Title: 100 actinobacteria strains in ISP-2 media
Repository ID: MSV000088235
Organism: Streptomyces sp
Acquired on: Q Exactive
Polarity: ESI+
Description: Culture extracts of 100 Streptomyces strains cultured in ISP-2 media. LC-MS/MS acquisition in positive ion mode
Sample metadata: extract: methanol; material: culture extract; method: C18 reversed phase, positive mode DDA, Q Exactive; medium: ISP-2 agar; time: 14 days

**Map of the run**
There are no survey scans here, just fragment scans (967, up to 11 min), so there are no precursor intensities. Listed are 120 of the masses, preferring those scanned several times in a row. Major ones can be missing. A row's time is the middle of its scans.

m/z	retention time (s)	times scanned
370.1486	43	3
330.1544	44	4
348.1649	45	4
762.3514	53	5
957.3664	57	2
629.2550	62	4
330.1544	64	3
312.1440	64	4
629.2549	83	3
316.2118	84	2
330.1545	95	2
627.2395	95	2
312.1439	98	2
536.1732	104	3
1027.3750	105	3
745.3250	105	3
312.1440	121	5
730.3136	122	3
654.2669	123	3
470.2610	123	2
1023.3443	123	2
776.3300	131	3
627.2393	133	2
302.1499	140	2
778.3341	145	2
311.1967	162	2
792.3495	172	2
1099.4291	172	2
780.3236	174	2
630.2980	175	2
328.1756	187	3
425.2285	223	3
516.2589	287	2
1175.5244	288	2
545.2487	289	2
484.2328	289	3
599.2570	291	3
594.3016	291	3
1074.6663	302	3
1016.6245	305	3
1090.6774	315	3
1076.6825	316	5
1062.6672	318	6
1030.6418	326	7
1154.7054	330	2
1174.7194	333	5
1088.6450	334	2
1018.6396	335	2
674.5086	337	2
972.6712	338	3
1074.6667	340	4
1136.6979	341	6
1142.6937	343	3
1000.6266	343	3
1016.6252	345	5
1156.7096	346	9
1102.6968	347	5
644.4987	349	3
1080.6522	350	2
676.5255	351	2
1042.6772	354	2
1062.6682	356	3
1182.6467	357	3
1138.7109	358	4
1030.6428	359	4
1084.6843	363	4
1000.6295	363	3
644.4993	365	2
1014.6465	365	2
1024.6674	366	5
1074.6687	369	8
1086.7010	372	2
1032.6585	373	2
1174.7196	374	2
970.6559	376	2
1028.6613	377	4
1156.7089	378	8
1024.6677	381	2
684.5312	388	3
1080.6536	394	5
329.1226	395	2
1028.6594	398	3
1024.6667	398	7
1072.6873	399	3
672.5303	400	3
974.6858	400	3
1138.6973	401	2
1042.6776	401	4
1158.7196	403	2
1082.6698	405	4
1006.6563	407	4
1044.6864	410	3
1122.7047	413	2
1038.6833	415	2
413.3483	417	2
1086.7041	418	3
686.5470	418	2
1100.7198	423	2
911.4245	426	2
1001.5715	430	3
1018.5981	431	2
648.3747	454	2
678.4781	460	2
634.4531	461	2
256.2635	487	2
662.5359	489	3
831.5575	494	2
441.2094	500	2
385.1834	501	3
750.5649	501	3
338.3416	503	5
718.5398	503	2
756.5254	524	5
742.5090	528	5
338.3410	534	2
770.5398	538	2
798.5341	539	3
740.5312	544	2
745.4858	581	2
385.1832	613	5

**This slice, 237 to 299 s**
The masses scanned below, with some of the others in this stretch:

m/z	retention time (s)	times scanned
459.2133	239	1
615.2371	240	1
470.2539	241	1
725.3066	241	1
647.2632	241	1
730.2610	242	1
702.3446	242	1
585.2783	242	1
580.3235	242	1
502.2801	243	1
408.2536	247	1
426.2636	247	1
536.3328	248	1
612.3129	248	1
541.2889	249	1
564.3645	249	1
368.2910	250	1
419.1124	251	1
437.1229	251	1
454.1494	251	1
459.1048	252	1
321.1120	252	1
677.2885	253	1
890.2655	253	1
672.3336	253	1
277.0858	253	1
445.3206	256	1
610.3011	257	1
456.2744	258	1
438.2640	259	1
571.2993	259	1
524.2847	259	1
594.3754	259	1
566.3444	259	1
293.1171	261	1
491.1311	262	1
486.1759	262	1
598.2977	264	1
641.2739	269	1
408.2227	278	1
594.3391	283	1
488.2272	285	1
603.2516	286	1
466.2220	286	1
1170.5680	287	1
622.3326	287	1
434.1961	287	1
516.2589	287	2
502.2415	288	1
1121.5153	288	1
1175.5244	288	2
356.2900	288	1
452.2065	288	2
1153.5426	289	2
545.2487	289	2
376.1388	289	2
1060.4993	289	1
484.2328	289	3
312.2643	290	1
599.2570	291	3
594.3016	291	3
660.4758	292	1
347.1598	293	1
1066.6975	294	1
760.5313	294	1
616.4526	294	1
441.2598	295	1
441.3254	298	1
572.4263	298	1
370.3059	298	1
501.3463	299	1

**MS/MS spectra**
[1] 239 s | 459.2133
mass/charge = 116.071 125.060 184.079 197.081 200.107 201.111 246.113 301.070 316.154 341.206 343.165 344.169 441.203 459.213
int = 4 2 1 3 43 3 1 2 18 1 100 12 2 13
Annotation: Tentative formulas, best first: C24H31N2O7+ 0.59. If right, neutral C24H30N2O7, [M+H]+. Assuming C24H31N2O7+: assigned product ions: 343.165 C19H23N2O4+, 316.154 C18H22NO4+, 200.107 C13H14NO+, 116.071 C5H10NO2+. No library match.

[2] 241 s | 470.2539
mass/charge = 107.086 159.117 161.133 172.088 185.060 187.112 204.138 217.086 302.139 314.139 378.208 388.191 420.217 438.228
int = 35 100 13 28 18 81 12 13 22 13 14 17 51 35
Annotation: The ion is C27H36NO6+. (p = 0.96).
Fragment ions: 438.228 C26H32NO5+ (CH4O lost) | 420.217 C26H30NO4+ | 388.191 C25H26NO3+ | 378.208 C24H28NO3+ (C3H8O3 lost) | 314.139 C18H20NO4+ | 302.139 C17H20NO4+ | 217.086 C13H13O3+ | 204.138 C13H18NO+ | 187.112 C13H15O+ | 185.060 C12H9O2+ | 172.088 C12H12O+• | 161.133 C12H17+ | 159.117 C12H15+ | 107.086 C8H11+

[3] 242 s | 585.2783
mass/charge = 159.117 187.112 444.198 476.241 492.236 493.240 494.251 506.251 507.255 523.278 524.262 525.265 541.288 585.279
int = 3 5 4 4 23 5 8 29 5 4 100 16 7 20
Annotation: Likely formula C29H42N2O9 ([M+Na]+, ion C29H42N2NaO9+). (p = 0.93).
Fragment ions: 585.279 C29H42N2NaO9+ precursor | 541.288 C28H42N2NaO7+ (CO2 lost) | 524.262 C28H39NNaO7+ (CH3NO2 lost) | 523.278 C28H40N2NaO6+ (CH2O3 lost) | 506.251 C28H37NNaO6+ (CH5NO3 lost) | 444.198 C22H31NNaO7+ | 187.112 C13H15O+

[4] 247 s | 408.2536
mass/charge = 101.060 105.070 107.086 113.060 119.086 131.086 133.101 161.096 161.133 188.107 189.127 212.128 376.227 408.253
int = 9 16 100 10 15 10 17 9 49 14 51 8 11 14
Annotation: The ion is C26H34NO3+. (p = 0.98).
Fragment ions: 408.253 C26H34NO3+ precursor | 376.227 C25H30NO2+ (CH4O lost) | 212.128 C11H18NO3+ | 189.127 C13H17O+ | 188.107 C12H14NO+ | 161.133 C12H17+ | 161.096 C11H13O+ | 133.101 C10H13+ | 131.086 C10H11+ | 119.086 C9H11+ | 113.060 C6H9O2+ | 107.086 C8H11+ | 105.070 C8H9+ | 101.060 C5H9O2+

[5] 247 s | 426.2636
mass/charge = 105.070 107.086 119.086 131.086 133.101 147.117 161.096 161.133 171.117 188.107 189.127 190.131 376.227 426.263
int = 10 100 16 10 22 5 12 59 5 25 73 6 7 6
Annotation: The ion is C26H36NO4+. (p = 1.00).
Fragment ions: 426.263 C26H36NO4+ precursor | 376.227 C25H30NO2+ | 189.127 C13H17O+ | 188.107 C12H14NO+ | 171.117 C13H15+ | 161.133 C12H17+ | 161.096 C11H13O+ | 147.117 C11H15+ | 133.101 C10H13+ | 131.086 C10H11+ | 119.086 C9H11+ | 107.086 C8H11+ | 105.070 C8H9+

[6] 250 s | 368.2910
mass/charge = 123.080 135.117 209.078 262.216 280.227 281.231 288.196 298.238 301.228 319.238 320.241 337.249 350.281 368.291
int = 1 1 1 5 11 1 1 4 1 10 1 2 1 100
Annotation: Likely formula C20H37N3O3 ([M+H]+, ion C20H38N3O3+). (p = 0.90). Class: Prenol lipids.
Fragment ions: 368.291 C20H38N3O3+ precursor | 350.281 C20H36N3O2+ (H2O lost) | 337.249 C19H33N2O3+ (CH5N lost) | 319.238 C19H31N2O2+ | 301.228 C19H29N2O+ | 298.238 C17H32NO3+ (C3H6N2 lost) | 280.227 C17H30NO2+ (C3H8N2O lost) | 262.216 C17H28NO+ | 135.117 C10H15+ | 123.080 C8H11O+
Structure candidates for C20H37N3O3 [M+H]+, most likely first: C=C(CCCO)C1CCC(C)(O)C2CCC(O)(CCNC(=N)NC)C2C1, p=36% | none of these, p=64%

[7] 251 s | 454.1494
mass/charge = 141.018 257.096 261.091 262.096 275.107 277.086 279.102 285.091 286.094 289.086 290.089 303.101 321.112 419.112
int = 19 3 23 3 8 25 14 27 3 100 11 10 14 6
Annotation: Likely formula C24H20O8 ([M+NH4]+, ion C24H24NO8+). (p = 0.99).
Fragment ions: 419.112 C24H19O7+ (H2O + NH3 lost) | 321.112 C20H17O4+ | 303.101 C20H15O3+ | 289.086 C19H13O3+ | 285.091 C20H13O2+ | 279.102 C18H15O3+ | 277.086 C18H13O3+ | 275.107 C19H15O2+ | 261.091 C18H13O2+ | 141.018 C6H5O4+
Structure candidates for C24H20O8 [M+NH4]+, most likely first: Terfestatin C, O=C(O)C1=CC(O)C(O)C(Oc2c(-c3ccccc3)cc(O)c(-c3ccccc3)c2O)O1, p=8% | O=C(O)C1=CC(O)C(O)C(Oc2cc(-c3ccccc3)c(O)c(O)c2-c2ccccc2)O1 (in silico), p=4% | none of these, p=88%

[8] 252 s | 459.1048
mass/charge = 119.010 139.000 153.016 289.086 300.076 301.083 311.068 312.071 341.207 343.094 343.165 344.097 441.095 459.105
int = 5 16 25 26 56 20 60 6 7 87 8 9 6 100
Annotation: Appears at about the same time as scan 7, and together they fit one molecule, C24H20O8, as [M+NH4]+ there and [M+Na]+ here. So this ion is probably C24H20NaO8+.
Fragment ions: 459.105 C24H20NaO8+ precursor | 441.095 C24H18NaO7+ (H2O lost) | 343.094 C20H16NaO4+ | 311.068 C19H12NaO3+ | 301.083 C18H14NaO3+ | 300.076 C18H13NaO3+• | 289.086 C19H13O3+ | 153.016 C5H6NaO4+ | 139.000 C4H4NaO4+ | 119.010 C5H4NaO2+
Structure candidates for C24H20O8 [M+Na]+, most likely first: Terfestatin C, O=C(O)C1=CC(O)C(O)C(Oc2c(-c3ccccc3)cc(O)c(-c3ccccc3)c2O)O1, p=23% | none of these, p=77%

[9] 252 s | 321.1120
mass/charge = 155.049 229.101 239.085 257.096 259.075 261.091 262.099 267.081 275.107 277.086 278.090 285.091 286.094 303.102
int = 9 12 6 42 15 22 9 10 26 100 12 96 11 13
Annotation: The ion is C20H17O4+. (p = 1.00).
Fragment ions: 303.102 C20H15O3+ (H2O lost) | 285.091 C20H13O2+ (2 H2O lost) | 277.086 C18H13O3+ (C2H4O lost) | 275.107 C19H15O2+ (CH2O2 lost) | 267.081 C20H11O+ (3 H2O lost) | 261.091 C18H13O2+ (C2H4O2 lost) | 259.075 C18H11O2+ (C2H6O2 lost) | 257.096 C19H13O+ (CH2O2 + H2O lost) | 239.085 C19H11+ | 229.101 C18H13+ (C2H4O4 lost) | 155.049 C11H7O+

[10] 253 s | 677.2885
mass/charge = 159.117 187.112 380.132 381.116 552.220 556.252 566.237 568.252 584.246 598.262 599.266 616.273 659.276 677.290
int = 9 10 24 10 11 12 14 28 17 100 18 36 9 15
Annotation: Fragments with one fitting formula: 159.117 C12H15+. Tentative formulas, best first: C26H50N2O16P+ 0.09. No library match.

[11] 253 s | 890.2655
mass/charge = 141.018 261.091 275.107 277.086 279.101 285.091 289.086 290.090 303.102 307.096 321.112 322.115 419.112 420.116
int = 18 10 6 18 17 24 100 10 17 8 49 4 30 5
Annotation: Elutes with scan 7, and the two masses fit one molecule, C24H20O8, as [M+NH4]+ there and [2M+NH4]+ here. The ion is then C48H44NO16+.
Fragment ions: 419.112 C24H19O7+ | 321.112 C20H17O4+ | 307.096 C19H15O4+ | 303.102 C20H15O3+ | 289.086 C19H13O3+ | 285.091 C20H13O2+ | 279.101 C18H15O3+ | 277.086 C18H13O3+ | 275.107 C19H15O2+ | 261.091 C18H13O2+ | 141.018 C6H5O4+

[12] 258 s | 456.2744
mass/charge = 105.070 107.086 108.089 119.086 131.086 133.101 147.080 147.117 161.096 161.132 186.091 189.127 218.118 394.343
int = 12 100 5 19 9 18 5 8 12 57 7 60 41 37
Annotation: The ion is C27H38NO5+. (p = 1.00).
Fragment ions: 218.118 C13H16NO2+ | 189.127 C13H17O+ | 186.091 C12H12NO+ | 161.132 C12H17+ | 161.096 C11H13O+ | 147.117 C11H15+ | 147.080 C10H11O+ | 133.101 C10H13+ | 131.086 C10H11+ | 119.086 C9H11+ | 107.086 C8H11+ | 105.070 C8H9+

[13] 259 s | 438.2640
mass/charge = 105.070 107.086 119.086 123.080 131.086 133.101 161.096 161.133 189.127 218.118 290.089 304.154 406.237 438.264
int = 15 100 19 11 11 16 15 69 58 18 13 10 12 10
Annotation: The ion is C27H36NO4+. (p = 0.96).
Fragment ions: 438.264 C27H36NO4+ precursor | 406.237 C26H32NO3+ (CH4O lost) | 304.154 C17H22NO4+ | 218.118 C13H16NO2+ | 189.127 C13H17O+ | 161.133 C12H17+ | 161.096 C11H13O+ | 133.101 C10H13+ | 131.086 C10H11+ | 123.080 C8H11O+ | 119.086 C9H11+ | 107.086 C8H11+ | 105.070 C8H9+

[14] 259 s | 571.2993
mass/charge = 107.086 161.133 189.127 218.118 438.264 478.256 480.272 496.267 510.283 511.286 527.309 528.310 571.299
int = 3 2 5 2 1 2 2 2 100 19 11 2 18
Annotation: Tentatively COC1CCC=C(C)C(=O)Nc2cc(O)c(C)c(c2)C(O)C(C)CC(OC)C(O)C(C)C=C(C)C1OC(N)=O or a related isomer (C29H44N2O8, [M+Na]+). (p = 0.51).
Fragment ions: 571.299 C29H44N2NaO8+ precursor | 527.309 C28H44N2NaO6+ (CO2 lost) | 510.283 C28H41NNaO6+ (CH3NO2 lost) | 189.127 C13H17O+

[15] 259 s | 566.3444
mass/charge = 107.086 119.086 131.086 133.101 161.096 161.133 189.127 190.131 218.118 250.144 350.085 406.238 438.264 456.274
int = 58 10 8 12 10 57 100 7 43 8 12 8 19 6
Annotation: Comes out with scan 14, and together they fit one molecule, C29H44N2O8, as [M+Na]+ there and [M+NH4]+ here. That would make the ion C29H48N3O8+.
Fragment ions: 456.274 C27H38NO5+ | 438.264 C27H36NO4+ | 406.238 C26H32NO3+ | 218.118 C13H16NO2+ | 189.127 C13H17O+ | 161.133 C12H17+ | 161.096 C11H13O+ | 133.101 C10H13+ | 131.086 C10H11+ | 119.086 C9H11+ | 107.086 C8H11+

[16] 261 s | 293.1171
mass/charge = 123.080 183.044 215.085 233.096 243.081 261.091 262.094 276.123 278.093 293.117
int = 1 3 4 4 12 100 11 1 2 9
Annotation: The ion is C19H17O3+. (p = 1.00). Class: Benzene and substituted derivatives.
Fragment ions: 293.117 C19H17O3+ precursor | 261.091 C18H13O2+ (CH4O lost) | 243.081 C18H11O+ | 233.096 C17H13O+ (C2H4O2 lost) | 215.085 C17H11+ (C2H6O3 lost)

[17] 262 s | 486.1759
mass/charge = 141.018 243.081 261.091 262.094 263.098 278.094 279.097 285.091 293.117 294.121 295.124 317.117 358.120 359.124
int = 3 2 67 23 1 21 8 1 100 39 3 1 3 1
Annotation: [M+NH4]+ of C25H24O9: Echoside B, COc1c(-c2ccccc2)cc(OC2OC(C(=O)O)C(O)C(O)C2O)c(-c2ccccc2)c1O, or an isomer much like it. (p = 0.96). Class: Benzene and substituted derivatives.
Fragment ions: 293.117 C19H17O3+ | 278.094 C18H14O3+• | 261.091 C18H13O2+
Structure candidates for C25H24O9 [M+NH4]+, most likely first: Echoside B, COc1c(-c2ccccc2)cc(OC2OC(C(=O)O)C(O)C(O)C2O)c(-c2ccccc2)c1O, p=17% | none of these, p=83%

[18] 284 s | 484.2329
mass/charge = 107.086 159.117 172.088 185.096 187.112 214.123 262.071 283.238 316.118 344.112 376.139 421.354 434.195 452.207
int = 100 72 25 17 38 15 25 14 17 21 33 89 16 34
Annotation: The ion is C27H34NO7+. (p = 0.98).
Fragment ions: 452.207 C26H30NO6+ (CH4O lost) | 434.195 C26H28NO5+ | 376.139 C19H22NO7+ | 344.112 C18H18NO6+ | 316.118 C17H18NO5+ | 262.071 C13H12NO5+ | 214.123 C14H16NO+ | 187.112 C13H15O+ | 185.096 C13H13O+ | 172.088 C12H12O+• | 159.117 C12H15+ | 107.086 C8H11+

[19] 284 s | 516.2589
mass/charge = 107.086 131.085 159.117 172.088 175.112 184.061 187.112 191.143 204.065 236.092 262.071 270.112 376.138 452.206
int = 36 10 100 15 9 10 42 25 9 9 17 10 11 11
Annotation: The ion is C28H38NO8+. (p = 0.99).
Fragment ions: 452.206 C26H30NO6+ | 376.138 C19H22NO7+ | 270.112 C16H16NO3+ | 262.071 C13H12NO5+ | 236.092 C12H14NO4+ | 204.065 C11H10NO3+ | 191.143 C13H19O+ | 187.112 C13H15O+ | 184.061 C8H10NO4+ | 175.112 C12H15O+ | 172.088 C12H12O+• | 159.117 C12H15+ | 131.085 C10H11+ | 107.086 C8H11+

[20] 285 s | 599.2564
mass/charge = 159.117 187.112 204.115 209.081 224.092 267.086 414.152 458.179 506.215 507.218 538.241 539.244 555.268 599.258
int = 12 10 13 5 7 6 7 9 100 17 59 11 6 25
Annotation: Likely formula C29H40N2O10 ([M+Na]+, ion C29H40N2NaO10+). (p = 0.97).
Fragment ions: 599.258 C29H40N2NaO10+ precursor | 555.268 C28H40N2NaO8+ (CO2 lost) | 538.241 C28H37NNaO8+ (CH3NO2 lost) | 414.152 C20H25NNaO7+ | 267.086 C13H15O6+ | 224.092 C11H14NO4+ | 209.081 C11H13O4+ | 204.115 C13H16O2+• | 187.112 C13H15O+ | 159.117 C12H15+
Structure candidates for C29H40N2O10 [M+Na]+, most likely first: Geldanamycin B, COC1=C2CC(C)CC(OC)C(O)C(C)C=C(C)C(OC(N)=O)C(OC)C=CC=C(C)C(=O)NC(=C2O)C(=O)C1=O, p=8% | COC1=C2CC(C)CC(OC)C(O)C(C)(O)C=C(C)C(OC(N)=O)C(OC)C=CC=C(C)C(=O)NC(=CC1=O)C2=O, p=7% | none of these, p=85%

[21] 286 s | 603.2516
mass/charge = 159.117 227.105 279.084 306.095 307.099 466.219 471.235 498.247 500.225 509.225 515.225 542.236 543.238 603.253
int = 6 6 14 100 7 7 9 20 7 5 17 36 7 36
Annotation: Best ion formula, uncertain: C28H40N2NaO11+. (p = 0.53).
Fragment ions: 603.253 C28H40N2NaO11+ precursor | 542.236 C27H37NNaO9+ (CH3NO2 lost) | 509.225 C26H34N2NaO7+ (C2H6O4 lost) | 498.247 C26H37NNaO7+ | 466.219 C25H33NNaO6+ | 306.095 C13H17NNaO6+ | 279.084 C12H16NaO6+ | 227.105 C13H16NaO2+ | 159.117 C12H15+

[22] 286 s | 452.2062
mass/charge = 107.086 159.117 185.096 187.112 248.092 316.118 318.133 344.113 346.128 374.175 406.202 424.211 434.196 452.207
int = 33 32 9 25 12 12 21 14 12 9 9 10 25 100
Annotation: The ion is C26H30NO6+. (p = 0.99).
Fragment ions: 452.207 C26H30NO6+ precursor | 434.196 C26H28NO5+ (H2O lost) | 424.211 C25H30NO5+ (CO lost) | 406.202 C25H28NO4+ (CH2O2 lost) | 374.175 C24H24NO3+ (C2H6O3 lost) | 346.128 C18H20NO6+ | 344.113 C18H18NO6+ | 318.133 C17H20NO5+ | 316.118 C17H18NO5+ | 248.092 C13H14NO4+ | 187.112 C13H15O+ | 185.096 C13H13O+ | 159.117 C12H15+ | 107.086 C8H11+

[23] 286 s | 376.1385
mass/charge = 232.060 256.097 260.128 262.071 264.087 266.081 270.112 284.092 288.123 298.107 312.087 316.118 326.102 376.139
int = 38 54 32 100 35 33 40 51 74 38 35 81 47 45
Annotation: Likely formula C19H21NO7 ([M+H]+, ion C19H22NO7+). (p = 0.96).
Fragment ions: 376.139 C19H22NO7+ precursor | 326.102 C18H16NO5+ | 316.118 C17H18NO5+ (C2H4O2 lost) | 312.087 C17H14NO5+ | 298.107 C17H16NO4+ (C2H6O3 lost) | 288.123 C16H18NO4+ (C3H4O3 lost) | 284.092 C16H14NO4+ (C3H8O3 lost) | 270.112 C16H16NO3+ | 266.081 C16H12NO3+ | 264.087 C13H14NO5+ | 262.071 C13H12NO5+ | 260.128 C15H18NO3+ | 256.097 C15H14NO3+ | 232.060 C12H10NO4+

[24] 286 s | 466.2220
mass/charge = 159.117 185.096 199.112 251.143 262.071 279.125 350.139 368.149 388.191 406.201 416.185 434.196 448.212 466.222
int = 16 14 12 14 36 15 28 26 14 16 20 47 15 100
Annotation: The ion is C27H32NO6+. (p = 0.99).
Fragment ions: 466.222 C27H32NO6+ precursor | 448.212 C27H30NO5+ (H2O lost) | 434.196 C26H28NO5+ (CH4O lost) | 416.185 C26H26NO4+ | 406.201 C25H28NO4+ (C2H4O2 lost) | 388.191 C25H26NO3+ (C2H6O3 lost) | 368.149 C21H22NO5+ (C6H10O lost) | 350.139 C21H20NO4+ | 279.125 C18H17NO2+• | 262.071 C13H12NO5+ | 251.143 C18H19O+ | 199.112 C14H15O+ | 185.096 C13H13O+ | 159.117 C12H15+

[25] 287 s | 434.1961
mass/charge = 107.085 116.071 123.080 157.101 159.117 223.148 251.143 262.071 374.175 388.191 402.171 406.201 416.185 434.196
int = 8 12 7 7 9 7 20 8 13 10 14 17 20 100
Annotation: The ion is C26H28NO5+. (p = 0.93).
Fragment ions: 434.196 C26H28NO5+ precursor | 416.185 C26H26NO4+ (H2O lost) | 406.201 C25H28NO4+ (CO lost) | 402.171 C25H24NO4+ (CH4O lost) | 388.191 C25H26NO3+ (CH2O2 lost) | 374.175 C24H24NO3+ (C2H4O2 lost) | 262.071 C13H12NO5+ | 251.143 C18H19O+ | 223.148 C17H19+ | 159.117 C12H15+ | 157.101 C12H13+ | 123.080 C8H11O+ | 116.071 C5H10NO2+ | 107.085 C8H11+

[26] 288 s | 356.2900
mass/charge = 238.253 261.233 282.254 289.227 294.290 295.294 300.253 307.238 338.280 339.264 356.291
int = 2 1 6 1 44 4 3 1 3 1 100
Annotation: Likely formula C19H37N3O3 ([M+H]+, ion C19H38N3O3+). (p = 0.89).
Fragment ions: 356.291 C19H38N3O3+ precursor | 338.280 C19H36N3O2+ (H2O lost) | 300.253 C17H34NO3+ (C2H4N2 lost) | 294.290 C18H36N3+ (CH2O3 lost) | 282.254 C16H32N3O+ (C3H6O2 lost)

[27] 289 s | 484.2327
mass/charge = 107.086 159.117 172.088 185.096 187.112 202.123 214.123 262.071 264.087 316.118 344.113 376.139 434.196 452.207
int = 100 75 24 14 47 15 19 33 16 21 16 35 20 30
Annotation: The ion is C27H34NO7+. (p = 0.98).
Fragment ions: 452.207 C26H30NO6+ (CH4O lost) | 434.196 C26H28NO5+ | 376.139 C19H22NO7+ | 344.113 C18H18NO6+ | 316.118 C17H18NO5+ | 264.087 C13H14NO5+ | 262.071 C13H12NO5+ | 214.123 C14H16NO+ | 202.123 C13H16NO+ | 187.112 C13H15O+ | 185.096 C13H13O+ | 172.088 C12H12O+• | 159.117 C12H15+ | 107.086 C8H11+

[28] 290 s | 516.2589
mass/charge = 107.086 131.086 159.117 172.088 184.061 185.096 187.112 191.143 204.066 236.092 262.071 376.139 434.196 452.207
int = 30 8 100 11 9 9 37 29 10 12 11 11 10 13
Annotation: The ion is C28H38NO8+. (p = 0.99).
Fragment ions: 452.207 C26H30NO6+ | 434.196 C26H28NO5+ | 376.139 C19H22NO7+ | 262.071 C13H12NO5+ | 236.092 C12H14NO4+ | 204.066 C11H10NO3+ | 191.143 C13H19O+ | 187.112 C13H15O+ | 185.096 C13H13O+ | 184.061 C8H10NO4+ | 172.088 C12H12O+• | 159.117 C12H15+ | 131.086 C10H11+ | 107.086 C8H11+

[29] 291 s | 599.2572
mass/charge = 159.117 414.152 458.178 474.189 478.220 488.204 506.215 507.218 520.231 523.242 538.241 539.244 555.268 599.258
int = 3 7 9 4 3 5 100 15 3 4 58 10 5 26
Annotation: Likely formula C29H40N2O10 ([M+Na]+, ion C29H40N2NaO10+). (p = 0.99).
Fragment ions: 599.258 C29H40N2NaO10+ precursor | 555.268 C28H40N2NaO8+ (CO2 lost) | 538.241 C28H37NNaO8+ (CH3NO2 lost) | 414.152 C20H25NNaO7+
Structure candidates for C29H40N2O10 [M+Na]+, most likely first: Geldanamycin B, COC1=C2CC(C)CC(OC)C(O)C(C)C=C(C)C(OC(N)=O)C(OC)C=CC=C(C)C(=O)NC(=C2O)C(=O)C1=O, p=8% | COC1=C2CC(C)CC(OC)C(O)C(C)(O)C=C(C)C(OC(N)=O)C(OC)C=CC=C(C)C(=O)NC(=CC1=O)C2=O, p=7% | none of these, p=85%

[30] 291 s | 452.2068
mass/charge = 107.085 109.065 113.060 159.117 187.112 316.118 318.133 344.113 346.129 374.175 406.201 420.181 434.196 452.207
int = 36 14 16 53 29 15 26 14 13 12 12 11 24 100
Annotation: The ion is C26H30NO6+. (p = 0.99).
Fragment ions: 452.207 C26H30NO6+ precursor | 434.196 C26H28NO5+ (H2O lost) | 420.181 C25H26NO5+ (CH4O lost) | 406.201 C25H28NO4+ (CH2O2 lost) | 374.175 C24H24NO3+ (C2H6O3 lost) | 346.129 C18H20NO6+ | 344.113 C18H18NO6+ | 318.133 C17H20NO5+ | 316.118 C17H18NO5+ | 187.112 C13H15O+ | 159.117 C12H15+ | 113.060 C6H9O2+ | 109.065 C7H9O+ | 107.085 C8H11+

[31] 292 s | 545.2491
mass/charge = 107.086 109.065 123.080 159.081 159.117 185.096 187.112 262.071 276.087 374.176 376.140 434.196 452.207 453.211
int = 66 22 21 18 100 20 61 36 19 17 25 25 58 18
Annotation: Likely formula C28H36N2O9 ([M+H]+, ion C28H37N2O9+). (p = 0.93).
Fragment ions: 452.207 C26H30NO6+ (C2H7NO3 lost) | 434.196 C26H28NO5+ | 376.140 C19H22NO7+ | 276.087 C14H14NO5+ | 262.071 C13H12NO5+ | 187.112 C13H15O+ | 185.096 C13H13O+ | 159.117 C12H15+ | 159.081 C11H11O+ | 123.080 C8H11O+ | 109.065 C7H9O+ | 107.086 C8H11+

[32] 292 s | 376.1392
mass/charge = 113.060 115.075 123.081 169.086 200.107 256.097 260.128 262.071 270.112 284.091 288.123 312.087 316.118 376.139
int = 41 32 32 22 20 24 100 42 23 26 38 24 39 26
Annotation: The ion is C19H22NO7+. (p = 0.99).
Fragment ions: 376.139 C19H22NO7+ precursor | 316.118 C17H18NO5+ (C2H4O2 lost) | 312.087 C17H14NO5+ | 288.123 C16H18NO4+ (C3H4O3 lost) | 284.091 C16H14NO4+ (C3H8O3 lost) | 270.112 C16H16NO3+ | 262.071 C13H12NO5+ | 260.128 C15H18NO3+ | 256.097 C15H14NO3+ | 200.107 C13H14NO+ | 169.086 C9H13O3+ | 123.081 C8H11O+ | 115.075 C6H11O2+ | 113.060 C6H9O2+

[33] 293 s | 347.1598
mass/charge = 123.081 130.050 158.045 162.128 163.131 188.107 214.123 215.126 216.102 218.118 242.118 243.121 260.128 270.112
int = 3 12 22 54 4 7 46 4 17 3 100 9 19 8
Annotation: Likely formula C18H22N2O5 ([M+H]+, ion C18H23N2O5+). (p = 0.91).
Fragment ions: 270.112 C16H16NO3+ (C2H7NO2 lost) | 260.128 C15H18NO3+ (C3H5NO2 lost) | 242.118 C15H16NO2+ | 216.102 C13H14NO2+ | 214.123 C14H16NO+ | 188.107 C12H14NO+ | 162.128 C11H16N+ | 158.045 C6H8NO4+ | 130.050 C5H8NO3+

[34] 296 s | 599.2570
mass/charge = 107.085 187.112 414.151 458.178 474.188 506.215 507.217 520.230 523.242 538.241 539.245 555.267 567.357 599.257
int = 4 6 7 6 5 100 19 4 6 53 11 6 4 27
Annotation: Likely formula C29H40N2O10 ([M+Na]+, ion C29H40N2NaO10+). (p = 0.99).
Fragment ions: 599.257 C29H40N2NaO10+ precursor | 555.267 C28H40N2NaO8+ (CO2 lost) | 538.241 C28H37NNaO8+ (CH3NO2 lost) | 520.230 C28H35NNaO7+ (CH5NO3 lost) | 458.178 C22H29NNaO8+ | 414.151 C20H25NNaO7+ | 187.112 C13H15O+ | 107.085 C8H11+
Structure candidates for C29H40N2O10 [M+Na]+, most likely first: Geldanamycin B, COC1=C2CC(C)CC(OC)C(O)C(C)C=C(C)C(OC(N)=O)C(OC)C=CC=C(C)C(=O)NC(=C2O)C(=O)C1=O, p=8% | COC1=C2CC(C)CC(OC)C(O)C(C)(O)C=C(C)C(OC(N)=O)C(OC)C=CC=C(C)C(=O)NC(=CC1=O)C2=O, p=7% | none of these, p=85%

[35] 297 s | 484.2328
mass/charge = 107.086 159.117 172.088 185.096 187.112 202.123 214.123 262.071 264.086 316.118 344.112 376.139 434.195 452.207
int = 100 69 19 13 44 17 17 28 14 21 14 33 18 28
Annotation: The ion is C27H34NO7+. (p = 0.98).
Fragment ions: 452.207 C26H30NO6+ (CH4O lost) | 434.195 C26H28NO5+ | 376.139 C19H22NO7+ | 344.112 C18H18NO6+ | 316.118 C17H18NO5+ | 264.086 C13H14NO5+ | 262.071 C13H12NO5+ | 214.123 C14H16NO+ | 202.123 C13H16NO+ | 187.112 C13H15O+ | 185.096 C13H13O+ | 172.088 C12H12O+• | 159.117 C12H15+ | 107.086 C8H11+

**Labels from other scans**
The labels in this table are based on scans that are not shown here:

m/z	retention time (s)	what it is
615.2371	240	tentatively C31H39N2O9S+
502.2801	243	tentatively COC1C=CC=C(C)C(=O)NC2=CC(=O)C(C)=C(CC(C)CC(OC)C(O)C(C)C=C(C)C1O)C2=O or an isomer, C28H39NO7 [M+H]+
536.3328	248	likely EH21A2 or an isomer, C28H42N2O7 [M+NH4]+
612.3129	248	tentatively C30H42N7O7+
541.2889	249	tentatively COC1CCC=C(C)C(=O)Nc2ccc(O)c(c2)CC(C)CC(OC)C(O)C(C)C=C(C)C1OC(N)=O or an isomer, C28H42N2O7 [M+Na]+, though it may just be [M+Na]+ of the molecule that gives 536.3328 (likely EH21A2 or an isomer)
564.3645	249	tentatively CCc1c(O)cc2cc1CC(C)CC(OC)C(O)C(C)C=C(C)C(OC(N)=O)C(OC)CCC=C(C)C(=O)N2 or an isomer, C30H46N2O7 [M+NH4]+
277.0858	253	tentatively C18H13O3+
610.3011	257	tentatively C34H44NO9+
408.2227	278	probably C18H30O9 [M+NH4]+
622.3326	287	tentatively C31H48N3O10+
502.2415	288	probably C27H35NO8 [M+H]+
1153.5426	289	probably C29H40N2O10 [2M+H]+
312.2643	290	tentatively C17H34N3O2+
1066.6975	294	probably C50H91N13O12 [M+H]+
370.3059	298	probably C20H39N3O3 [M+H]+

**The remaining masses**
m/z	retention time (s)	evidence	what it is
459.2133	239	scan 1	unknown
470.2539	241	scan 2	C27H36NO6+
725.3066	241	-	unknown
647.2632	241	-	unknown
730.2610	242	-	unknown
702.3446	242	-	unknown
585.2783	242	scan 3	probably C29H42N2O9 [M+Na]+
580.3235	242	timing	probably [M+NH4]+ of the molecule that gives 585.2783 (C29H42N2O9)
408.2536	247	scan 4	C26H34NO3+
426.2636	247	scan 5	C26H36NO4+
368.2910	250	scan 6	probably C20H37N3O3 [M+H]+
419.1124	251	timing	probably [M+H-H2O]+ of the molecule that gives 454.1494 (C24H20O8)
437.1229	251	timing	probably [M+H]+ of the molecule that gives 454.1494 (C24H20O8)
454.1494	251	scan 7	probably C24H20O8 [M+NH4]+
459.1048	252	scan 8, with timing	probably [M+Na]+ of the molecule that gives 454.1494 (C24H20O8)
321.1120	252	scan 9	C20H17O4+
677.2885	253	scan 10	unknown
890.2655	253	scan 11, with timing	probably [2M+NH4]+ of the molecule that gives 454.1494 (C24H20O8)
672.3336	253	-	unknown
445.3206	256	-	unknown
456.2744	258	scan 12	C27H38NO5+
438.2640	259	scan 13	C27H36NO4+
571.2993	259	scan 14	tentatively COC1CCC=C(C)C(=O)Nc2cc(O)c(C)c(c2)C(O)C(C)CC(OC)C(O)C(C)C=C(C)C1OC(N)=O or an isomer, C29H44N2O8 [M+Na]+
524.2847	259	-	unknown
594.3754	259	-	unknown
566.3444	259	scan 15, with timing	probably [M+NH4]+ of the molecule that gives 571.2993 (C29H44N2O8)
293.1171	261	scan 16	C19H17O3+
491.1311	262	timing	probably [M+Na]+ of the molecule that gives 486.1759 (Echoside B or an isomer)
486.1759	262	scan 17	Echoside B or an isomer, C25H24O9 [M+NH4]+
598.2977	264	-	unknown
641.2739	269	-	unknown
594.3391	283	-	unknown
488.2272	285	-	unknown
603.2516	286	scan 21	tentatively C28H40N2NaO11+
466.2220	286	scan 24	C27H32NO6+
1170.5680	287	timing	probably [2M+NH4]+ of the molecule that gives 1153.5426 (C29H40N2O10)
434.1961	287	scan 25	C26H28NO5+
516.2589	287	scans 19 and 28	C28H38NO8+
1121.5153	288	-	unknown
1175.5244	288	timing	probably [2M+Na]+ of the molecule that gives 599.2570 (C29H40N2O10)
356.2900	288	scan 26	probably C19H37N3O3 [M+H]+
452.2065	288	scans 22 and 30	C26H30NO6+
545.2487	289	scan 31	probably C28H36N2O9 [M+H]+
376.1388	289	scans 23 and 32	probably C19H21NO7 [M+H]+
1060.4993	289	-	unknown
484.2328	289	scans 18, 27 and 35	C27H34NO7+
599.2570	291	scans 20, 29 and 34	probably C29H40N2O10 [M+Na]+
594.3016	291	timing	probably [M+NH4]+ of the molecule that gives 599.2570 (C29H40N2O10)
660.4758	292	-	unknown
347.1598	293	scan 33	probably C18H22N2O5 [M+H]+
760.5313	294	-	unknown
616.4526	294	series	likely an ethoxylated polymer, one of a series 44.026 Da apart in neutral mass
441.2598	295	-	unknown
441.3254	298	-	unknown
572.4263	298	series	likely an ethoxylated polymer, one of a series 44.026 Da apart in neutral mass
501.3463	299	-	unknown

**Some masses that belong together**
- At 242 s, 2 masses probably come from one molecule, C29H42N2O9: 585.2783 [M+Na]+ and 580.3235 [M+NH4]+.
- At 251 s, 5 masses probably come from one molecule, C24H20O8: 454.1494 [M+NH4]+, 437.1229 [M+H]+, 459.1048 [M+Na]+, 419.1124 [M+H-H2O]+ and 890.2655 [2M+NH4]+.
- At 259 s, 2 masses probably come from one molecule, tentatively COC1CCC=C(C)C(=O)Nc2cc(O)c(C)c(c2)C(O)C(C)CC(OC)C(O)C(C)C=C(C)C1OC(N)=O or an isomer (C29H44N2O8): 571.2993 [M+Na]+ and 566.3444 [M+NH4]+.
- At 262 s, 2 masses probably come from one molecule, Echoside B or an isomer (C25H24O9): 486.1759 [M+NH4]+ and 491.1311 [M+Na]+.
- At 289 s, 2 masses probably come from one molecule, C29H40N2O10: 1153.5426 [2M+H]+ and 1170.5680 [2M+NH4]+.
- At 291 s, 3 masses probably come from one molecule, C29H40N2O10: 599.2570 [M+Na]+, 594.3016 [M+NH4]+ and 1175.5244 [2M+Na]+.